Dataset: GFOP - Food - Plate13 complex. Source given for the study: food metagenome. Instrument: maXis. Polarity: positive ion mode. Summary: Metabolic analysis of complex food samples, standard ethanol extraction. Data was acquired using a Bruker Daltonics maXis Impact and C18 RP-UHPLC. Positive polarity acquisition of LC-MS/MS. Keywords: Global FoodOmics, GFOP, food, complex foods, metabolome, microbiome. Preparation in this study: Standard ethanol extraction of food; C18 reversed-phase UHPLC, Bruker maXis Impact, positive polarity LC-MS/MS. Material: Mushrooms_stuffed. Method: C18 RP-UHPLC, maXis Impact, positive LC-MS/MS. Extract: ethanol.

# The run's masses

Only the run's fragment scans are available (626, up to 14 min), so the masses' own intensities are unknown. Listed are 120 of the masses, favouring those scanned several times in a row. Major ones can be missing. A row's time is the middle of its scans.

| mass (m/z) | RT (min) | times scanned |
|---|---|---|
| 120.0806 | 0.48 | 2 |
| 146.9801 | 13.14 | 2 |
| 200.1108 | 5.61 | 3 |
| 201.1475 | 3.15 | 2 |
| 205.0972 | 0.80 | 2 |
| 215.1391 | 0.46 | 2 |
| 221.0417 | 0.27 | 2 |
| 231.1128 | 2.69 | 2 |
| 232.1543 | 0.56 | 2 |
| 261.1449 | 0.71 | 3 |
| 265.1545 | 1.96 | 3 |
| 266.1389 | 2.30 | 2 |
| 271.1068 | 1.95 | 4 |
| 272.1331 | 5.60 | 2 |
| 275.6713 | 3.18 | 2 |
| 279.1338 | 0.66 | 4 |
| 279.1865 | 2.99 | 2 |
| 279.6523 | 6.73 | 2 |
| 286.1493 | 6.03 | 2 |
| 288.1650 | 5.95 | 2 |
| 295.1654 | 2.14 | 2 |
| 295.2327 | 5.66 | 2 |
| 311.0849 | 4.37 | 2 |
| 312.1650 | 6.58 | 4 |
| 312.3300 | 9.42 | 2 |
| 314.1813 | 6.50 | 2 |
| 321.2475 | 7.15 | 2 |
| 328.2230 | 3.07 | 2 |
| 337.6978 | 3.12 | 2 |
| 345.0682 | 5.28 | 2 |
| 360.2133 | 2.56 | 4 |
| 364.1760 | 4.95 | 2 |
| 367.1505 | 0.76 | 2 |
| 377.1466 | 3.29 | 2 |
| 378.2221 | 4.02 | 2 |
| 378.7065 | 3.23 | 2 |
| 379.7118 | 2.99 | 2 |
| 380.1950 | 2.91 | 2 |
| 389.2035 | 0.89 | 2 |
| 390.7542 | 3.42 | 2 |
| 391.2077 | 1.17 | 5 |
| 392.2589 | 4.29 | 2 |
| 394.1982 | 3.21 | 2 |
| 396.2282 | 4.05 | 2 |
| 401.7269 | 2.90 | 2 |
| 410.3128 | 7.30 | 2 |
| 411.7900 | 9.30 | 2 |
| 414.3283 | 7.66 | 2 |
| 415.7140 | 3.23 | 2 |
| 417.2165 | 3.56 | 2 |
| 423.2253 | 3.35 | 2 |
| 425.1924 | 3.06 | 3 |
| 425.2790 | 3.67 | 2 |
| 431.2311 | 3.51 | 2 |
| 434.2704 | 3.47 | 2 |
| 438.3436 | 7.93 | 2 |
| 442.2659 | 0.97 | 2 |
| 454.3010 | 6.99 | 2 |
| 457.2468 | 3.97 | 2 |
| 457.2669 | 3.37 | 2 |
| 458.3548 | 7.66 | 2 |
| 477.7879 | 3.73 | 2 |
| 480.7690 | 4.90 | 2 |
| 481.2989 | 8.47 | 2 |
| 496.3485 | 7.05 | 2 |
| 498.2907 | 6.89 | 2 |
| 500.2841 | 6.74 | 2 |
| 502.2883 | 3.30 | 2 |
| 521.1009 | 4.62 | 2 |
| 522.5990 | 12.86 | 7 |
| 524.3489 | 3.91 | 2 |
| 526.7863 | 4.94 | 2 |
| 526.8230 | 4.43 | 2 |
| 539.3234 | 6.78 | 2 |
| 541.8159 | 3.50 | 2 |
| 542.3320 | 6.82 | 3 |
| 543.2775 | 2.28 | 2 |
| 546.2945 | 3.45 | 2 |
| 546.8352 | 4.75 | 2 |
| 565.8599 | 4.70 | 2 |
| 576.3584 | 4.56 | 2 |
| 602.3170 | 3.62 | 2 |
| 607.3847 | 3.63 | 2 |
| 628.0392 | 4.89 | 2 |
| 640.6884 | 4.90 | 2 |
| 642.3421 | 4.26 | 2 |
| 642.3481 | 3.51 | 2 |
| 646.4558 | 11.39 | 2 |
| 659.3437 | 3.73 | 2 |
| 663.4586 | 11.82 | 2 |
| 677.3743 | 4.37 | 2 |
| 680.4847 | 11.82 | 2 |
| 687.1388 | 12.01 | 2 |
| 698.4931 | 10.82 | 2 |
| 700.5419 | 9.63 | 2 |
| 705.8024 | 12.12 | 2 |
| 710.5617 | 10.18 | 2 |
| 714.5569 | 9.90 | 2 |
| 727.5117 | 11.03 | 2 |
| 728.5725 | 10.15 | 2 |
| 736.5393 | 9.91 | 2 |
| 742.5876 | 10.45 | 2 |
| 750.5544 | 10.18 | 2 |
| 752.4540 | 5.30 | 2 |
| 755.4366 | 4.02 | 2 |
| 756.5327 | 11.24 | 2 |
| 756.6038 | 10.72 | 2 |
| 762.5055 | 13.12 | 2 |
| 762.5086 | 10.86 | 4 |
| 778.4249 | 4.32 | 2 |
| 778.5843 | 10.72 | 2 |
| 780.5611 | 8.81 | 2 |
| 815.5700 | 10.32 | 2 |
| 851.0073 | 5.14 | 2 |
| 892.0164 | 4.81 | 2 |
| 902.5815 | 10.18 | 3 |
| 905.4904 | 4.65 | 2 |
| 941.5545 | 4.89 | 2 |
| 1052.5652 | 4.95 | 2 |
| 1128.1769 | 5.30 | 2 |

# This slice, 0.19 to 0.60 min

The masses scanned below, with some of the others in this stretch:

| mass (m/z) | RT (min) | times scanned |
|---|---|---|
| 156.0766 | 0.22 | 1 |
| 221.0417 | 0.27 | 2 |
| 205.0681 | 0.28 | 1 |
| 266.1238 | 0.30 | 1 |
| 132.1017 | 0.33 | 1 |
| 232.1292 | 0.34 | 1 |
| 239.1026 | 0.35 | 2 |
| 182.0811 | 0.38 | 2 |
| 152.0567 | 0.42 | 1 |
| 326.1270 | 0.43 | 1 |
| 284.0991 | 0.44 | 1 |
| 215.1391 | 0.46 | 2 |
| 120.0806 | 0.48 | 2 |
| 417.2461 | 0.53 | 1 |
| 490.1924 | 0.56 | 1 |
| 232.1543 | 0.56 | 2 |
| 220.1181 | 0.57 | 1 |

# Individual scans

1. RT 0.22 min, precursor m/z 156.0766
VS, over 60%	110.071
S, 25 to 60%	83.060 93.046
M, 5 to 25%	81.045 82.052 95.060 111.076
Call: C6H9N3O2, seen as [M+H]+. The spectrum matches histidine, NC(Cc1cnc[nH]1)C(=O)O (MSI level 2). Belongs to Organic acids and derivatives > Carboxylic acids and derivatives.
Annotated peaks: 81.045 C4H5N2+ (*Cc1cnc[nH]1) | 83.060 C4H7N2+ (*Cc1cnc[nH]1) | 93.046 C5H5N2+ (CH5NO2 lost) | 95.060 C5H7N2+ (CH3NO2 lost) | 110.071 C5H8N3+ histidine immonium

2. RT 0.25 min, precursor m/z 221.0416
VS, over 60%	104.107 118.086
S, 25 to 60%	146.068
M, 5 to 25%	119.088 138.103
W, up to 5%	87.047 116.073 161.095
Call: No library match. Formula: undetermined.

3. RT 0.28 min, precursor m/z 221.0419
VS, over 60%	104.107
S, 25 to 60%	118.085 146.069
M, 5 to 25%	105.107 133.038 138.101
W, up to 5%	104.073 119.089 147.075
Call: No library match. Formula: undetermined.

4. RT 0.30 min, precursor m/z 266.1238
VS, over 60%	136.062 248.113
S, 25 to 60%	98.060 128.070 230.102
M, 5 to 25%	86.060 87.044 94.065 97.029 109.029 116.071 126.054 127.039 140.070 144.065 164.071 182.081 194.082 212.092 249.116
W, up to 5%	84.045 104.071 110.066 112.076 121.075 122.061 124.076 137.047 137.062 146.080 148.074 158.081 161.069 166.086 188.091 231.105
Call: Likely formula C10H19NO7 ([M+H]+, ion C10H20NO7+).
Chance of each structure for C10H19NO7 [M+H]+: 0.19 1-[(3-carboxypropyl)amino]-1-deoxy-fructofuranose, O=C(O)CCCNCC1(O)OC(CO)C(O)C1O | 0.07 O=C(O)CCCNCC1(O)OCC(O)C(O)C1O | 0.04 O=CC(NCCCC(=O)O)C(O)C(O)C(O)CO (in silico) | 0.04 O=C(O)CCCNC1C(O)OC(CO)C(O)C1O | 0.66 none of these
Annotated peaks: 84.045 C4H6NO+ | 86.060 C4H8NO+ | 87.044 C4H7O2+ | 94.065 C6H8N+ | 97.029 C5H5O2+ | 98.060 C5H8NO+ | 109.029 C6H5O2+ | 112.076 C6H10NO+ | 116.071 C5H10NO2+ | 126.054 C6H8NO2+ | 127.039 C6H7O3+ | 128.070 C6H10NO2+ | 140.070 C7H10NO2+ | 144.065 C6H10NO3+ | 158.081 C7H12NO3+ | 164.071 C9H10NO2+ | 182.081 C9H12NO3+ | 194.082 C10H12NO3+ | 212.092 C10H14NO4+ (3 H2O lost) | 230.102 C10H16NO5+ (2 H2O lost) | 248.113 C10H18NO6+ (H2O lost)

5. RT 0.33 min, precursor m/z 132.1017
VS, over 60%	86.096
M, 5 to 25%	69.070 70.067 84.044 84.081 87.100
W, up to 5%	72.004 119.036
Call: [M+H]+ of C6H13NO2; a weak lead is Leucine, CC(C)CC(N)C(=O)O or something close to it. Class: Carboxylic acids and derivatives.
Annotated peaks: 69.070 C5H9+ (CH5NO2 lost) | 84.044 C4H6NO+ | 84.081 C5H10N+ (CH4O2 lost) | 86.096 C5H12N+ (CH2O2 lost)

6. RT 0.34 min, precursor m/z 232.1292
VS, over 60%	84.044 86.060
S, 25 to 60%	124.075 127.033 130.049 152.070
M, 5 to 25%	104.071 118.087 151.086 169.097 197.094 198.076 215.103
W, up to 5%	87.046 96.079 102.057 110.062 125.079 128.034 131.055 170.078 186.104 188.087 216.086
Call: Likely formula C9H17N3O4 ([M+H]+, ion C9H18N3O4+). Class: Carboxylic acids and derivatives.
Annotated peaks: 84.044 C4H6NO+ | 86.060 C4H8NO+ | 104.071 C4H10NO2+ | 124.075 C7H10NO+ | 130.049 C5H8NO3+ | 151.086 C8H11N2O+ | 152.070 C8H10NO2+ | 169.097 C8H13N2O2+ (CH5NO2 lost) | 215.103 C9H15N2O4+ (NH3 lost)

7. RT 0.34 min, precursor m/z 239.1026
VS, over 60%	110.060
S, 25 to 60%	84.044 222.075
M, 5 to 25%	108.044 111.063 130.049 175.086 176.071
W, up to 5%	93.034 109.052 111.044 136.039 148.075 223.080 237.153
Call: [M+H]+ of C11H14N2O4; a weak lead is gamma-Glutaminyl-4-hydroxybenzene, NC(CCC(=O)Nc1ccc(O)cc1)C(=O)O or something close to it. Class: Carboxylic acids and derivatives.
Chance of each structure for C11H14N2O4 [M+H]+: 0.42 gamma-Glutaminyl-4-hydroxybenzene, NC(CCC(=O)Nc1ccc(O)cc1)C(=O)O | 0.07 2-amino-5-(2-hydroxyanilino)-5-oxopentanoic acid, NC(CCC(=O)Nc1ccccc1O)C(=O)O | 0.51 none of these
Annotated peaks: 84.044 C4H6NO+ | 93.034 C6H5O+ | 108.044 C6H6NO+ | 110.060 C6H8NO+ | 130.049 C5H8NO3+ | 136.039 C7H6NO2+ | 175.086 C10H11N2O+ (CH2O2 + H2O lost) | 176.071 C10H10NO2+ (CH5NO2 lost) | 222.075 C11H12NO4+ (NH3 lost)

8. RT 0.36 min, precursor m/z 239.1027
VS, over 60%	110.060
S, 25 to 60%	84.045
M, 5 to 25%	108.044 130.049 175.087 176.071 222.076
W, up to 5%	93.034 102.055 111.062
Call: [M+H]+ of C11H14N2O4; a weak lead is gamma-Glutaminyl-4-hydroxybenzene, NC(CCC(=O)Nc1ccc(O)cc1)C(=O)O or something close to it. Class: Carboxylic acids and derivatives.
Chance of each structure for C11H14N2O4 [M+H]+: 0.42 gamma-Glutaminyl-4-hydroxybenzene, NC(CCC(=O)Nc1ccc(O)cc1)C(=O)O | 0.07 2-amino-5-(2-hydroxyanilino)-5-oxopentanoic acid, NC(CCC(=O)Nc1ccccc1O)C(=O)O | 0.51 none of these
Annotated peaks: 84.045 C4H6NO+ | 93.034 C6H5O+ | 108.044 C6H6NO+ | 110.060 C6H8NO+ | 130.049 C5H8NO3+ | 175.087 C10H11N2O+ (CH2O2 + H2O lost) | 176.071 C10H10NO2+ (CH5NO2 lost) | 222.076 C11H12NO4+ (NH3 lost)

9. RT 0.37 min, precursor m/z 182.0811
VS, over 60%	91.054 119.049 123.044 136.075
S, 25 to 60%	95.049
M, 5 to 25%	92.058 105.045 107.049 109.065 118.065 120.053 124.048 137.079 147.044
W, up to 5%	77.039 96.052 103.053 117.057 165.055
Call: Putatively Tyrosine (C9H11NO3, [M+H]+): C(=O)(O)C(N)Cc1ccc(O)cc1. Belongs to Organic acids and derivatives / Carboxylic acids and derivatives.
Annotated peaks: 77.039 C6H5+ phenyl | 91.054 C7H7+ benzyl/tropylium | 95.049 C6H7O+ (*c1ccc(O)cc1) | 103.053 C8H7+ (CH5NO3 lost) | 107.049 C7H7O+ hydroxybenzyl | 109.065 C7H9O+ (*Cc1ccc(O)cc1) | 118.065 C8H8N+ (CH2O2 + H2O lost) | 119.049 C8H7O+ (CH5NO2 lost) | 123.044 C7H7O2+ (C2H5NO lost) | 136.075 C8H10NO+ tyrosine immonium | 147.044 C9H7O2+ (H2O + NH3 lost) | 165.055 C9H9O3+ (NH3 lost)

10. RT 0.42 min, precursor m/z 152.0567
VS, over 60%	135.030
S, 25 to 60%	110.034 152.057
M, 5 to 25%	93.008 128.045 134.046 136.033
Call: Ion formula C5H6N5O+; adduct and structure open. Class: Imidazopyrimidines.
Annotated peaks: 93.008 C4HN2O+ (CH5N3 lost) | 110.034 C4H4N3O+ (CH2N2 lost) | 134.046 C5H4N5+ (H2O lost) | 135.030 C5H3N4O+ (NH3 lost) | 152.057 C5H6N5O+ (precursor)

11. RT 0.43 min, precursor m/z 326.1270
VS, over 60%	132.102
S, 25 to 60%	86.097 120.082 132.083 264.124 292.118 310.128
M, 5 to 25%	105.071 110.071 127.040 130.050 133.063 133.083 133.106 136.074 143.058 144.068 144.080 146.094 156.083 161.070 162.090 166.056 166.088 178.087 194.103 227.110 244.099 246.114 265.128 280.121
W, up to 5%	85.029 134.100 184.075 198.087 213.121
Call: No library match. Formula: undetermined. Low-mass fragments fit 144.080 C10H10N+, 130.050 C5H8NO3+, 120.082 C8H10N+, 105.071 C8H9+, 86.097 C5H12N+. Possible markers: 120.082 (phenylalanine immonium).

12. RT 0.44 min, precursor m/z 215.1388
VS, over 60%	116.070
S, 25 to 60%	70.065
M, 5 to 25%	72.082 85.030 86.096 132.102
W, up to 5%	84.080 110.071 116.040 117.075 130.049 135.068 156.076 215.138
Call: C10H18N2O3, [M+H]+: Valylproline or an isomer (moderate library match). CC(C)C(N)C(=O)N1CCCC1C(=O)O. Compound class: Organic acids and derivatives > Carboxylic acids and derivatives.
Annotated peaks: 70.065 C4H8N+ | 72.082 C4H10N+ | 84.080 C5H10N+ | 86.096 C5H12N+ | 116.070 C5H10NO2+ (C5H9NO lost) | 215.138 C10H19N2O3+ (precursor)

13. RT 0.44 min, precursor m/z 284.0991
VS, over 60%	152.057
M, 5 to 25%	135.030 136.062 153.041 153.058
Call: Likely formula C10H13N5O5 ([M+H]+, ion C10H14N5O5+). Class: Purine nucleosides.
Chance of each structure for C10H13N5O5 [M+H]+: 0.42 Guanosine, Nc1nc2c(ncn2C2OC(CO)C(O)C2O)c(=O)[nH]1 | 0.58 none of these
Annotated peaks: 135.030 C5H3N4O+ | 136.062 C5H6N5+ | 152.057 C5H6N5O+ | 153.041 C5H5N4O2+

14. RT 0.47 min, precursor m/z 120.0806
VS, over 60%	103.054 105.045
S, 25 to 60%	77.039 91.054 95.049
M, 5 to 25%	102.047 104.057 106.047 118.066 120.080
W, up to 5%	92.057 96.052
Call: Ion formula C8H10N+; adduct and structure open.
Annotated peaks: 77.039 C6H5+ (C2H5N lost) | 91.054 C7H7+ (CH3N lost) | 103.054 C8H7+ (NH3 lost) | 120.080 C8H10N+ (precursor)

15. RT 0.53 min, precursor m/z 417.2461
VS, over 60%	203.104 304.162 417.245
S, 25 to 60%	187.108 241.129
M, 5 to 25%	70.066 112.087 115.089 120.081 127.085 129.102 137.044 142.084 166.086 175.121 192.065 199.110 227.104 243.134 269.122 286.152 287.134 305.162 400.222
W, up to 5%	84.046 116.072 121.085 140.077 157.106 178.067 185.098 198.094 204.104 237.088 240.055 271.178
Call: Likely formula C17H32N6O6 ([M+H]+, ion C17H33N6O6+).
Annotated peaks: 112.087 C5H10N3+ | 120.081 C8H10N+ | 129.102 C6H13N2O+ | 137.044 C4H9O5+ | 166.086 C9H12NO2+ | 187.108 C8H15N2O3+ | 192.065 C10H10NO3+ | 199.110 C12H13N3+• | 203.104 C9H11N6+ | 241.129 C10H17N4O3+ | 243.134 C11H19N2O4+ | 269.122 C6H17N6O6+ | 287.134 C11H19N4O5+ | 304.162 C11H22N5O5+ | 305.162 C15H21N4O3+ | 417.245 C17H33N6O6+ (precursor)

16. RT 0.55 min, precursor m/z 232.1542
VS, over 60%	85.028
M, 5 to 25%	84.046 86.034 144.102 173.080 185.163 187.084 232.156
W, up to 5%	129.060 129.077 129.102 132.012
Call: acylcarnitine; CAR 4:0; C11H21NO4; [M+H]+.
Annotated peaks: 85.028 C4H5O2+ | 144.102 C7H14NO2+ (C4H8O2 lost) | 173.080 C8H13O4+ (C3H9N lost) | 232.156 C11H22NO4+ (precursor)

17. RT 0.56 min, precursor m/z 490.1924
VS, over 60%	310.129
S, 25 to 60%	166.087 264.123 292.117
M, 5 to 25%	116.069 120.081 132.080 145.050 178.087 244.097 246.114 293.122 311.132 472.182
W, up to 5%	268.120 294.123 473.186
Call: Likely formula C21H31NO12 ([M+H]+, ion C21H32NO12+). Class: Carboxylic acids and derivatives.
Chance of each structure for C21H31NO12 [M+H]+: 0.24 O=C(O)C(Cc1ccccc1)NCC1(O)OCC(O)C(OC2OC(CO)C(O)C(O)C2O)C1O | 0.06 O=C(O)C(Cc1ccccc1)NCC1(O)OC(CO)C(OC2OC(CO)C(O)C(O)C2O)C1O (in silico) | 0.70 none of these
Annotated peaks: 120.081 C8H10N+ | 132.080 C9H10N+ | 145.050 C6H9O4+ | 166.087 C9H12NO2+ | 178.087 C10H12NO2+ | 244.097 C14H14NO3+ | 264.123 C14H18NO4+ | 292.117 C15H18NO5+ | 310.129 C15H20NO6+ | 472.182 C21H30NO11+ (H2O lost)

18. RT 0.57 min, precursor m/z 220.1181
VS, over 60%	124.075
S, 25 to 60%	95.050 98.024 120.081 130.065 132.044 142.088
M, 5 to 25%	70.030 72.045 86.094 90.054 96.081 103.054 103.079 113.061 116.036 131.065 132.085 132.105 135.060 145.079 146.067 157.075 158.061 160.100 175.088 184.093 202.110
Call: Likely pantothenic acid, CC(C)(CO)C(O)C(=O)NCCC(=O)O (C9H17NO5, [M+H]+).
Chance of each structure for C9H17NO5 [M+H]+: 0.84 pantothenic acid, CC(C)(CO)C(O)C(=O)NCCC(=O)O | 0.16 none of these
Annotated peaks: 70.030 C3H4NO+ | 90.054 C3H8NO2+ | 96.081 C6H10N+ | 98.024 C4H4NO2+ | 103.054 C8H7+ | 113.061 C6H9O2+ | 120.081 C8H10N+ | 124.075 C7H10NO+ | 130.065 C9H8N+ | 132.044 C8H6NO+

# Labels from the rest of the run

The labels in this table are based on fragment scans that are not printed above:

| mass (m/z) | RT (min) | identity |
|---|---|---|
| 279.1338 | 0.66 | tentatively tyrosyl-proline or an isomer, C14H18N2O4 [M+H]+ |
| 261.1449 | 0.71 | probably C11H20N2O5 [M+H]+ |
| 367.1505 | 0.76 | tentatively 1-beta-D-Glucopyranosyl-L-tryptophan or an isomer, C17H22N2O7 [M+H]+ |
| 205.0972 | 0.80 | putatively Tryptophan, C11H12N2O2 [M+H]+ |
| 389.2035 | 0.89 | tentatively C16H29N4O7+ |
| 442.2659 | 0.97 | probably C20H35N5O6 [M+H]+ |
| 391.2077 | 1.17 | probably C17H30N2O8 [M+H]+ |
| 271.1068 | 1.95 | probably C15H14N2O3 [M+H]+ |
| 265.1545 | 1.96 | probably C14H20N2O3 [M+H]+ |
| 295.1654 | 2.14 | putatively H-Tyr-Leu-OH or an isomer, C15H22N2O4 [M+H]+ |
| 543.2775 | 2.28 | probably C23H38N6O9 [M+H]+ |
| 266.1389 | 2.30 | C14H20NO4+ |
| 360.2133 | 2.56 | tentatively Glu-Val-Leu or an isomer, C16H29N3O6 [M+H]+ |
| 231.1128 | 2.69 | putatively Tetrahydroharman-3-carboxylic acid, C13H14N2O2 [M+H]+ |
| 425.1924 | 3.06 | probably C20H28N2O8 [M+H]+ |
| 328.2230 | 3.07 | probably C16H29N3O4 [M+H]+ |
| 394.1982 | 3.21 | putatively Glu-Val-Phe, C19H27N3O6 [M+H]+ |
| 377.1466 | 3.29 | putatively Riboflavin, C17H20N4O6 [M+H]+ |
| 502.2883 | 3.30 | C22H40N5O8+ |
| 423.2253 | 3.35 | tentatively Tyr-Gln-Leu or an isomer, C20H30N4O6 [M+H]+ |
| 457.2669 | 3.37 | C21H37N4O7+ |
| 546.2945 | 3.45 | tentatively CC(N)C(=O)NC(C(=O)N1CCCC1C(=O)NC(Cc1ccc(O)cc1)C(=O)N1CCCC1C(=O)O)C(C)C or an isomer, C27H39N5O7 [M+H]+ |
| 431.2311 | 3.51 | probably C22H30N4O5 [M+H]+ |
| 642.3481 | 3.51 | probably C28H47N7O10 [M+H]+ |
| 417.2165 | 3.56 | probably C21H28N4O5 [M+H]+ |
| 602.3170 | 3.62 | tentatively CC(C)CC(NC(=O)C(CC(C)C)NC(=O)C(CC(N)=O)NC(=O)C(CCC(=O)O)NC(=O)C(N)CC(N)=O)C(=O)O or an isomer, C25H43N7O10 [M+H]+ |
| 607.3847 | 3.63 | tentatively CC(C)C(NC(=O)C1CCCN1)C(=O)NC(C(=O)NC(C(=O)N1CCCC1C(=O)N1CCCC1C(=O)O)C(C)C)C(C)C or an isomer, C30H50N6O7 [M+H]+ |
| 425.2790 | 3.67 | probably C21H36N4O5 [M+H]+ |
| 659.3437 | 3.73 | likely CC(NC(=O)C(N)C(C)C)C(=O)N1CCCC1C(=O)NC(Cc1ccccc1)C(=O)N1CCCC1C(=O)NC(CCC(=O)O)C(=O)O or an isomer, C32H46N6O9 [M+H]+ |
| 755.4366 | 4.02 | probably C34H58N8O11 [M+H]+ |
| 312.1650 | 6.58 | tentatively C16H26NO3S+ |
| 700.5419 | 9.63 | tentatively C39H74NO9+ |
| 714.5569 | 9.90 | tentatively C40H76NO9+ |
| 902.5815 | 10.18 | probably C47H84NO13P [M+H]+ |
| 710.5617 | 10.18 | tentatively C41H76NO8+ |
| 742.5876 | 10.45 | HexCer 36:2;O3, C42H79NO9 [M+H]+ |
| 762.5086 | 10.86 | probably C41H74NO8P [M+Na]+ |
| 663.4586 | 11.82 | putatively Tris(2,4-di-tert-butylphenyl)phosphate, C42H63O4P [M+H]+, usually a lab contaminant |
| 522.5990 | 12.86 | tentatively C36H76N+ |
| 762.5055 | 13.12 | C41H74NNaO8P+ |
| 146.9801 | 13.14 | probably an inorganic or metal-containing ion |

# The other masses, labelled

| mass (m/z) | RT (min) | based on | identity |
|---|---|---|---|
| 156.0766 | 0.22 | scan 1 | putatively histidine, C6H9N3O2 [M+H]+ |
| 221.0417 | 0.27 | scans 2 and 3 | unknown |
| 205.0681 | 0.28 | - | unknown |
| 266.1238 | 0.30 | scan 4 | probably C10H19NO7 [M+H]+ |
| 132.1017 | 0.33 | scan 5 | tentatively Leucine or an isomer, C6H13NO2 [M+H]+ |
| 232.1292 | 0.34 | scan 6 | probably C9H17N3O4 [M+H]+ |
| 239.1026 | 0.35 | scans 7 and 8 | tentatively gamma-Glutaminyl-4-hydroxybenzene or an isomer, C11H14N2O4 [M+H]+ |
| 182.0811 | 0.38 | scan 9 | putatively Tyrosine, C9H11NO3 [M+H]+ |
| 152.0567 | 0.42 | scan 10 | C5H6N5O+ |
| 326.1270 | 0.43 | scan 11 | unknown |
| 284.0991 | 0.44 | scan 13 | probably C10H13N5O5 [M+H]+ |
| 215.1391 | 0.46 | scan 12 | tentatively Valylproline or an isomer, C10H18N2O3 [M+H]+ |
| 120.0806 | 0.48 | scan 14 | C8H10N+ |
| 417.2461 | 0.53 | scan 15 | probably C17H32N6O6 [M+H]+ |
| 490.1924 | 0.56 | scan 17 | probably C21H31NO12 [M+H]+ |
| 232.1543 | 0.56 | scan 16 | CAR 4:0, C11H21NO4 [M+H]+ |
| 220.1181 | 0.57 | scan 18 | likely pantothenic acid, C9H17NO5 [M+H]+ |
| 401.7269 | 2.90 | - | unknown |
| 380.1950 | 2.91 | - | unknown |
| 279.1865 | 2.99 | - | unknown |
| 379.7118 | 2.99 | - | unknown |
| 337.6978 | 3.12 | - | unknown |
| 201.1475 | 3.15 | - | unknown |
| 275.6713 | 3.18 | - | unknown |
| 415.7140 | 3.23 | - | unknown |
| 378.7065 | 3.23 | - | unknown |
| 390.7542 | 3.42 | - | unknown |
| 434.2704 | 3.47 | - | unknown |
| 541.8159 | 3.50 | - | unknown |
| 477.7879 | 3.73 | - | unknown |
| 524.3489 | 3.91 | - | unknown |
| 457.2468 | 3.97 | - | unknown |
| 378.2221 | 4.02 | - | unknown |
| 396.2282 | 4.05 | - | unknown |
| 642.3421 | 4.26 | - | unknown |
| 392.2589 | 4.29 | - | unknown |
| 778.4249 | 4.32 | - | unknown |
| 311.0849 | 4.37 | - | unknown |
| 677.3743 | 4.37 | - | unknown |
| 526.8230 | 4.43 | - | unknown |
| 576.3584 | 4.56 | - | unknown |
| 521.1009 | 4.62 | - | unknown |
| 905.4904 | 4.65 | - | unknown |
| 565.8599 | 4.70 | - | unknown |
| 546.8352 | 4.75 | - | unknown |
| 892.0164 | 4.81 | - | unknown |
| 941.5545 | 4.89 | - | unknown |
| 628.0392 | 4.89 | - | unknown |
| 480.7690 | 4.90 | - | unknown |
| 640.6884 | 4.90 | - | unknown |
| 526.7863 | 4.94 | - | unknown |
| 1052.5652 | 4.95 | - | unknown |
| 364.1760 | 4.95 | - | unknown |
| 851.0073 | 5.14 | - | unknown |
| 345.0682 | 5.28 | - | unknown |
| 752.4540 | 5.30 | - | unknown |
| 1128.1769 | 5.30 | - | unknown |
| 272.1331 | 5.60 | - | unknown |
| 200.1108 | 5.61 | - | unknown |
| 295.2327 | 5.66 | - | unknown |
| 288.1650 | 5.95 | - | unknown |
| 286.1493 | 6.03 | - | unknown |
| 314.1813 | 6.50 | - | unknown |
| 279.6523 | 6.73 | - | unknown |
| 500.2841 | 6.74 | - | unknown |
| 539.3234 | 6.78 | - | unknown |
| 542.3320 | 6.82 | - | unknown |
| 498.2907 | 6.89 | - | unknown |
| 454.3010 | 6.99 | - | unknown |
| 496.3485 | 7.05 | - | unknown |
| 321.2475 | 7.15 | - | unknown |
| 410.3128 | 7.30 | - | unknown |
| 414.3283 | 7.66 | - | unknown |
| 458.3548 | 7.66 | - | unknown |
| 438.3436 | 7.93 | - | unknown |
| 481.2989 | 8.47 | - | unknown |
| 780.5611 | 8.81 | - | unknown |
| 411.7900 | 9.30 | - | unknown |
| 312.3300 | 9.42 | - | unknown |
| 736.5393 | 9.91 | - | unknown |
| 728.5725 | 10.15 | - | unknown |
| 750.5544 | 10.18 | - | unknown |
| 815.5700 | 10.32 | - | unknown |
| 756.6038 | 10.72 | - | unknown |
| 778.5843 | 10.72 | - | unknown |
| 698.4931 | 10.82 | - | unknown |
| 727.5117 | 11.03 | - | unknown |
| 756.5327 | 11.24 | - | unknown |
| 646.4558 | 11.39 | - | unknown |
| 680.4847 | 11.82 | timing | probably [M+NH4]+ of the molecule that gives 663.4586 (putatively Tris(2,4-di-tert-butylphenyl)phosphate), usually a lab contaminant |
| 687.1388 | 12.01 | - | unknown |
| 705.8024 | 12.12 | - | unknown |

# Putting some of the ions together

- At 11.82 min, 2 masses probably come from one molecule, putatively Tris(2,4-di-tert-butylphenyl)phosphate (C42H63O4P), usually a lab contaminant: 663.4586 [M+H]+ and 680.4847 [M+NH4]+.